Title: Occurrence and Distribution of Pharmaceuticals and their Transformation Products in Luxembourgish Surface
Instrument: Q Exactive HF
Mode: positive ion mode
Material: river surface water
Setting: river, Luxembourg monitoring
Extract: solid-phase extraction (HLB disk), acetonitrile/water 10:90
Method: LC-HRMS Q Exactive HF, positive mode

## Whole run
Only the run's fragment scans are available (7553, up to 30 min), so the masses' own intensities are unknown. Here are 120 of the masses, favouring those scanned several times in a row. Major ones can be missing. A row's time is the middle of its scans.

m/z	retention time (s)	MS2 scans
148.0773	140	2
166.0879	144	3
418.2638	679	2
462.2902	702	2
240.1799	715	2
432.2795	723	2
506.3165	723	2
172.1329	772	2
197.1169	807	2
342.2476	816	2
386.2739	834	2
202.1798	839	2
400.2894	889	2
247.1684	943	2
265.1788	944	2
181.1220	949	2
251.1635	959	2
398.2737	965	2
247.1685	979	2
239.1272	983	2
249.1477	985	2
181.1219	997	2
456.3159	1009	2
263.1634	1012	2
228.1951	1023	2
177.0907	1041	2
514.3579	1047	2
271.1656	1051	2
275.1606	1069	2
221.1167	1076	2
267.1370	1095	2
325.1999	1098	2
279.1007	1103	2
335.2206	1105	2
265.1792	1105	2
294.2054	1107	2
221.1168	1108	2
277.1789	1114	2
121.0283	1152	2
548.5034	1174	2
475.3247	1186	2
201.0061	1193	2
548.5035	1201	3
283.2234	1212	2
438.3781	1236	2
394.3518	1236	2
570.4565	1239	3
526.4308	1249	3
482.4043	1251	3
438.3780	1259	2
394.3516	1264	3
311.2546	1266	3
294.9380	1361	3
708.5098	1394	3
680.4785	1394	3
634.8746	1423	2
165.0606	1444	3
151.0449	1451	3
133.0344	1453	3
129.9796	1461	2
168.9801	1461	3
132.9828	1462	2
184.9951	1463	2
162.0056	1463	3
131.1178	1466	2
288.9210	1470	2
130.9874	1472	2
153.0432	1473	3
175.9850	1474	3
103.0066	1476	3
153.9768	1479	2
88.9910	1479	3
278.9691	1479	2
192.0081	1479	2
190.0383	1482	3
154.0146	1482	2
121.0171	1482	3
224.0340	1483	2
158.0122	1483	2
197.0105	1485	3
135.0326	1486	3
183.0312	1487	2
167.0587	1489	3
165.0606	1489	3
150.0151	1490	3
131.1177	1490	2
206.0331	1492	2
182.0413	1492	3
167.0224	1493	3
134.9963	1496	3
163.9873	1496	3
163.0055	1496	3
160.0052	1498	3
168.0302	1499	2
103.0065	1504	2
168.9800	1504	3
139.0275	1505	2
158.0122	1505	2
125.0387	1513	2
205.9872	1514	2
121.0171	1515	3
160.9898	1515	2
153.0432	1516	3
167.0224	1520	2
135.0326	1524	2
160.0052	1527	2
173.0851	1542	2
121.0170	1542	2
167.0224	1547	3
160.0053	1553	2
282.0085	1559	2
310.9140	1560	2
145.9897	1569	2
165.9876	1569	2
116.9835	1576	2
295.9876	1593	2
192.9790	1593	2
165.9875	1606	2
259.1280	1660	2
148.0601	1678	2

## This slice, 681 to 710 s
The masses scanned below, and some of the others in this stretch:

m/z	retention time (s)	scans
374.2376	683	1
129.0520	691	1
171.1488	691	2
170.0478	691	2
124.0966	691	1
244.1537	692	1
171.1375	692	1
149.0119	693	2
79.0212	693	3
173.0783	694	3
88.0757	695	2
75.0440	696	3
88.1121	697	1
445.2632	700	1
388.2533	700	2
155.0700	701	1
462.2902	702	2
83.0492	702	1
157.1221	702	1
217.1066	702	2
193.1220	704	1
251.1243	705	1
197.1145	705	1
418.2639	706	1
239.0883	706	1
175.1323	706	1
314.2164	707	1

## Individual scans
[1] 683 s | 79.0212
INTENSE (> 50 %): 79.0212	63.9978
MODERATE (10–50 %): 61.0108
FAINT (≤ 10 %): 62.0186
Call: Best structure, with high confidence: Dimethyl sulfoxide, C[S+](C)[O-] (C2H6OS, [M+H]+).
Structure candidates for C2H6OS [M+H]+, most likely first: Dimethyl sulfoxide, C[S+](C)[O-]: 90%; other: 10%
Assigned peaks: 79.0212 = precursor; 61.0108 = C2H5S+

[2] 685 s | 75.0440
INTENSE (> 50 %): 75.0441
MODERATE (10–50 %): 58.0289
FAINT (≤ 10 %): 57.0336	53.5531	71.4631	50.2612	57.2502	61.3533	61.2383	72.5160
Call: Ion C3H7O2+, likely [M+H]+ of C3H6O2; structure open.

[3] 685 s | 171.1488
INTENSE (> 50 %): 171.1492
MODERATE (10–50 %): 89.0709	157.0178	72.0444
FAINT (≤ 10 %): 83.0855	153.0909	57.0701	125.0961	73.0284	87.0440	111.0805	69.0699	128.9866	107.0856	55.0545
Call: Tentatively 3-Cyclohexyl-1,1-dimethylurea, CN(C)C(=O)NC1CCCCC1 or a related isomer (C9H18N2O, [M+H]+).
Structure candidates for C9H18N2O [M+H]+, most likely first: 3-Cyclohexyl-1,1-dimethylurea, CN(C)C(=O)NC1CCCCC1: 29%; other: 71%
Assigned peaks: 171.1492 = precursor; 125.0961 = C8H13O+; 111.0805 = C7H11O+; 107.0856 = C8H11+; 89.0709 = C3H9N2O+; 83.0855 = C6H11+; 72.0444 = C3H6NO+; 69.0699 = C5H9+; 57.0701 = C4H9+; 55.0545 = C4H7+

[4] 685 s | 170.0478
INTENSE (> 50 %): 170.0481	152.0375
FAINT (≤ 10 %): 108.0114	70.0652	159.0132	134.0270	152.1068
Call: Tentatively 2-(2-hydroxyethylamino)ethanesulfonic acid, O=S(=O)(O)CCNCCO (C4H11NO4S, [M+H]+). Likely class: Organic sulfonic acids and derivatives.
Structure candidates for C4H11NO4S [M+H]+, most likely first: 2-(2-hydroxyethylamino)ethanesulfonic acid, O=S(=O)(O)CCNCCO: 58%; other: 42%
Assigned peaks: 170.0481 = precursor; 152.0375 = C4H10NO3S+; 134.0270 = C4H8NO2S+; 108.0114 = C2H6NO2S+; 70.0652 = C4H8N+

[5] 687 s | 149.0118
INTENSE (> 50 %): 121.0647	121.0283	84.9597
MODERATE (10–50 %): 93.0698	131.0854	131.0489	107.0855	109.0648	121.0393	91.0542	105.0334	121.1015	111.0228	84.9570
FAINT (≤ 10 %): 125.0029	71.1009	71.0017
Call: Unknown.

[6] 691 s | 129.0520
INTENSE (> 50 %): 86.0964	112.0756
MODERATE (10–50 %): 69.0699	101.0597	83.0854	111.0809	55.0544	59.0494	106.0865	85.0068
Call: By mass alone: 59.0494 C3H7O+.

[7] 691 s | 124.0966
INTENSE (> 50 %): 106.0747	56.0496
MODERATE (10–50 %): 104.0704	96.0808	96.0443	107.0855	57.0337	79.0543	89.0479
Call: No confident match or formula.

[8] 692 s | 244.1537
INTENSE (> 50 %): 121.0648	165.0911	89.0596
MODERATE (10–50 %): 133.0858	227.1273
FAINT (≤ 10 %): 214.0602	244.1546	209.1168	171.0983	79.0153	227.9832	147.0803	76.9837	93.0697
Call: Composition C12H22NO4+; not identified further. Likely class: Phenol ethers.
Assigned peaks: 244.1546 = precursor; 227.1273 = C12H19O4+; 209.1168 = C12H17O3+; 165.0911 = C10H13O2+; 147.0803 = C10H11O+; 133.0858 = C6H13O3+; 121.0648 = C8H9O+; 93.0697 = C7H9+; 89.0596 = C4H9O2+

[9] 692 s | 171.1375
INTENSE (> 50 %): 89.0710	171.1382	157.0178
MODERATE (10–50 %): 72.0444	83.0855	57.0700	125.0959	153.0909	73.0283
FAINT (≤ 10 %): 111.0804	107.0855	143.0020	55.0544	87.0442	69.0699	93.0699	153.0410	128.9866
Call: Ion C10H19O2+, likely [M+H]+ of C10H18O2; structure open.

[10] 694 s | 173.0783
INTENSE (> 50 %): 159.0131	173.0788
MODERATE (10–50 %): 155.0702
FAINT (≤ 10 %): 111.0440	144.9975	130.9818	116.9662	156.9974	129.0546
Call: Ion formula probably C6H14NaO4+. This ion alone may not settle the call. Much of the strong signal is not assigned to this ion.

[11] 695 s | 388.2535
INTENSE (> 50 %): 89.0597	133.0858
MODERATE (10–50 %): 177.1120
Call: [M+NH4]+ of C16H34O9, probably Octaethylene glycol, OCCOCCOCCOCCOCCOCCOCCOCCO. Likely class: Organooxygen compounds.
Structure candidates for C16H34O9 [M+NH4]+, most likely first: Octaethylene glycol, OCCOCCOCCOCCOCCOCCOCCOCCO: 88%; other: 12%
Assigned peaks: 177.1120 = C8H17O4+ from *CCOCCOCCOCCO; 133.0858 = C6H13O3+ from *CCOCCOCCO; 89.0597 = C4H9O2+ from *CCOCCO

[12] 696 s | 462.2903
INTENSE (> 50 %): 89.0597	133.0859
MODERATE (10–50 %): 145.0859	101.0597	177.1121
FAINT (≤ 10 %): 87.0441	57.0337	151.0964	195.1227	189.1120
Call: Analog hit: undecaethylene glycol | OCCOCCOCCOCCOCCOCCOCCOCCOCCOCCOCCO | [M+NH4]+ | delta -58.0419 | -C3H6O. Likely C19H40O11, observed as [M+NH4]+. The scaffold is a hypothesis.
Assigned peaks: 177.1121 = C8H17O4+; 133.0859 = C6H13O3+; 89.0597 = C4H9O2+; 87.0441 = C4H7O2+

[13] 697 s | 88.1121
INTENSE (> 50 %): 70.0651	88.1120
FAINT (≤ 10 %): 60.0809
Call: Composition C5H14N+; not identified further.

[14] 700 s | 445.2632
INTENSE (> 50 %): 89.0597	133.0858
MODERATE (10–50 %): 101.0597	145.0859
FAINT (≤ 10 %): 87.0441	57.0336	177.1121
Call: Appears at about the same time as scan 12, and together they fit one molecule, C19H40O11, as [M+NH4]+ there and [M+H]+ here. That would make the ion C19H41O11+.
Assigned peaks: 177.1121 = C8H17O4+; 145.0859 = C7H13O3+; 133.0858 = C6H13O3+; 101.0597 = C5H9O2+; 89.0597 = C4H9O2+; 87.0441 = C4H7O2+; 57.0336 = C3H5O+

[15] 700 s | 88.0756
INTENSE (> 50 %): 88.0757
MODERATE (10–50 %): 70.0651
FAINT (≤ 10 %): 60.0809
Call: Ion C4H10NO+, likely [M+H]+ of C4H9NO; structure open.
Structure candidates for C4H9NO [M+H]+, most likely first: 2-(1-Aziridinyl)ethanol, OCCN1CC1: 34%; (1-methylaziridin-2-yl)methanol, CN1CC1CO: 9%; 3-amino-2-methylprop-2-en-1-ol, CC(=CN)CO: 9%; other: 48%
Assigned peaks: 88.0757 = precursor; 70.0651 = C4H8N+; 60.0809 = C3H10N+

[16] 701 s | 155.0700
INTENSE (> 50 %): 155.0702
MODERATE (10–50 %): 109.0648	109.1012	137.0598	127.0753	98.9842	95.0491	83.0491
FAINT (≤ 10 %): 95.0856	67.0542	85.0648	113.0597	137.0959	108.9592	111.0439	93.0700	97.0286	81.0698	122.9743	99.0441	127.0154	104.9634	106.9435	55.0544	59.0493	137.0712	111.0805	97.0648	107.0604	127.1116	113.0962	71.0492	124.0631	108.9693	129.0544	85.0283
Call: Ion formula probably C8H11O3+.
Assigned peaks: 155.0702 = precursor; 137.0598 = C8H9O2+; 129.0544 = C6H9O3+; 127.0753 = C7H11O2+; 113.0597 = C6H9O2+; 111.0805 = C7H11O+; 111.0439 = C6H7O2+; 109.0648 = C7H9O+; 99.0441 = C5H7O2+; 97.0648 = C6H9O+; 97.0286 = C5H5O2+; 95.0491 = C6H7O+; 93.0700 = C7H9+; 85.0648 = C5H9O+; 85.0283 = C4H5O2+; 83.0491 = C5H7O+; 81.0698 = C6H9+; 71.0492 = C4H7O+; 67.0542 = C5H7+; 59.0493 = C3H7O+; 55.0544 = C4H7+

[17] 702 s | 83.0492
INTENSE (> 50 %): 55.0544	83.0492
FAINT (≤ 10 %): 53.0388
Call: Composition C5H7O+; not identified further.
Assigned peaks: 83.0492 = precursor; 55.0544 = C4H7+; 53.0388 = C4H5+

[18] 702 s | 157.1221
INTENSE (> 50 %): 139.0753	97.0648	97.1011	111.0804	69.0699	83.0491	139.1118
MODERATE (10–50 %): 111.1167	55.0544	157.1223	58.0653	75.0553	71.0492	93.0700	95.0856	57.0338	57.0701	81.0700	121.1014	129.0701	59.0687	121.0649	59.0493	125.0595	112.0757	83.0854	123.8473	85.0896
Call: Ion C9H17O2+, likely [M+H]+ of C9H16O2; structure open.
Assigned peaks: 157.1223 = precursor; 139.1118 = C9H15O+; 121.1014 = C9H13+; 111.1167 = C8H15+; 111.0804 = C7H11O+; 97.1011 = C7H13+; 97.0648 = C6H9O+; 95.0856 = C7H11+; 93.0700 = C7H9+; 83.0854 = C6H11+; 83.0491 = C5H7O+; 81.0700 = C6H9+; 71.0492 = C4H7O+; 69.0699 = C5H9+; 59.0493 = C3H7O+; 57.0701 = C4H9+; 57.0338 = C3H5O+; 55.0544 = C4H7+

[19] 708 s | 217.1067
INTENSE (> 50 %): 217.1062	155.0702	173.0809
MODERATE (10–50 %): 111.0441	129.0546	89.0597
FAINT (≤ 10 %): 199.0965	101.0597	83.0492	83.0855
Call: Tentatively Lactone G (AA-DEG), O=C1CCCCC(=O)OCCOCCO1 or a related isomer (C10H16O5, [M+H]+).
Structure candidates for C10H16O5 [M+H]+, most likely first: Lactone G (AA-DEG), O=C1CCCCC(=O)OCCOCCO1: 47%; other: 53%
Assigned peaks: 217.1062 = precursor; 199.0965 = C10H15O4+; 173.0809 = C8H13O4+; 155.0702 = C8H11O3+; 129.0546 = C6H9O3+; 111.0441 = C6H7O2+; 101.0597 = C5H9O2+; 89.0597 = C4H9O2+; 83.0855 = C6H11+; 83.0492 = C5H7O+

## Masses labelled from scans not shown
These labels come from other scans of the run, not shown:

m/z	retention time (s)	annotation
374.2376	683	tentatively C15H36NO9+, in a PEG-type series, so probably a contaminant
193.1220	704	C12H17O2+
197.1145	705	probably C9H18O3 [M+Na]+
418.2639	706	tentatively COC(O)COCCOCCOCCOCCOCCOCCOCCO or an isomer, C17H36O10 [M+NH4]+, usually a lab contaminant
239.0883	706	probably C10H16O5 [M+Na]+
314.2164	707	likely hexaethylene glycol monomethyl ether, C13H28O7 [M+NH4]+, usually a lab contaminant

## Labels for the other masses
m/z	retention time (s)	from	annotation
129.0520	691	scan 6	unknown
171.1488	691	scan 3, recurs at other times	tentatively 3-Cyclohexyl-1,1-dimethylurea or an isomer, C9H18N2O [M+H]+ (perhaps background, or a peak's tail)
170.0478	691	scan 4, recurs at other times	tentatively 2-(2-hydroxyethylamino)ethanesulfonic acid, C4H11NO4S [M+H]+ (perhaps background, or a peak's tail)
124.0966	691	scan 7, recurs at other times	unknown (perhaps background, or a peak's tail)
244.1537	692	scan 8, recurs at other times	C12H22NO4+ (perhaps background, or a peak's tail)
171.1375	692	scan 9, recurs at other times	probably C10H18O2 [M+H]+ (perhaps background, or a peak's tail)
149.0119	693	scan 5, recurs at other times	unknown (perhaps background, or a peak's tail)
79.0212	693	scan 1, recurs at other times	Dimethyl sulfoxide, C2H6OS [M+H]+, usually a lab contaminant (perhaps background, or a peak's tail)
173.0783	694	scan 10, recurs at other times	tentatively C6H14NaO4+ (the spectrum may be mixed) (perhaps background, or a peak's tail)
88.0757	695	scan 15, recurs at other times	probably C4H9NO [M+H]+ (perhaps background, or a peak's tail)
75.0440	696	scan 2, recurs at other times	probably C3H6O2 [M+H]+ (perhaps background, or a peak's tail)
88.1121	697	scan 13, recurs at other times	probably C5H14N+ (perhaps background, or a peak's tail)
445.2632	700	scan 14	probably C19H40O11 [M+H]+
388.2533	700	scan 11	likely Octaethylene glycol, C16H34O9 [M+NH4]+, usually a lab contaminant
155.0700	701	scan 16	tentatively C8H11O3+
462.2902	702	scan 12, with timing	probably [M+NH4]+ of the molecule that gives 445.2632 (C19H40O11)
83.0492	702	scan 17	C5H7O+
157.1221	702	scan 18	probably C9H16O2 [M+H]+
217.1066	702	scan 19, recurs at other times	tentatively Lactone G (AA-DEG) or an isomer, C10H16O5 [M+H]+, usually a lab contaminant (perhaps background, or a peak's tail)
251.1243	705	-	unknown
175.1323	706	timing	probably [M+H]+ of the molecule that gives 197.1145 (C9H18O3)

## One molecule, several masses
- At 700 s, 2 masses probably come from one molecule, C19H40O11: 445.2632 [M+H]+ and 462.2902 [M+NH4]+.
- At 705 s, 2 masses probably come from one molecule, C9H18O3: 197.1145 [M+Na]+ and 175.1323 [M+H]+.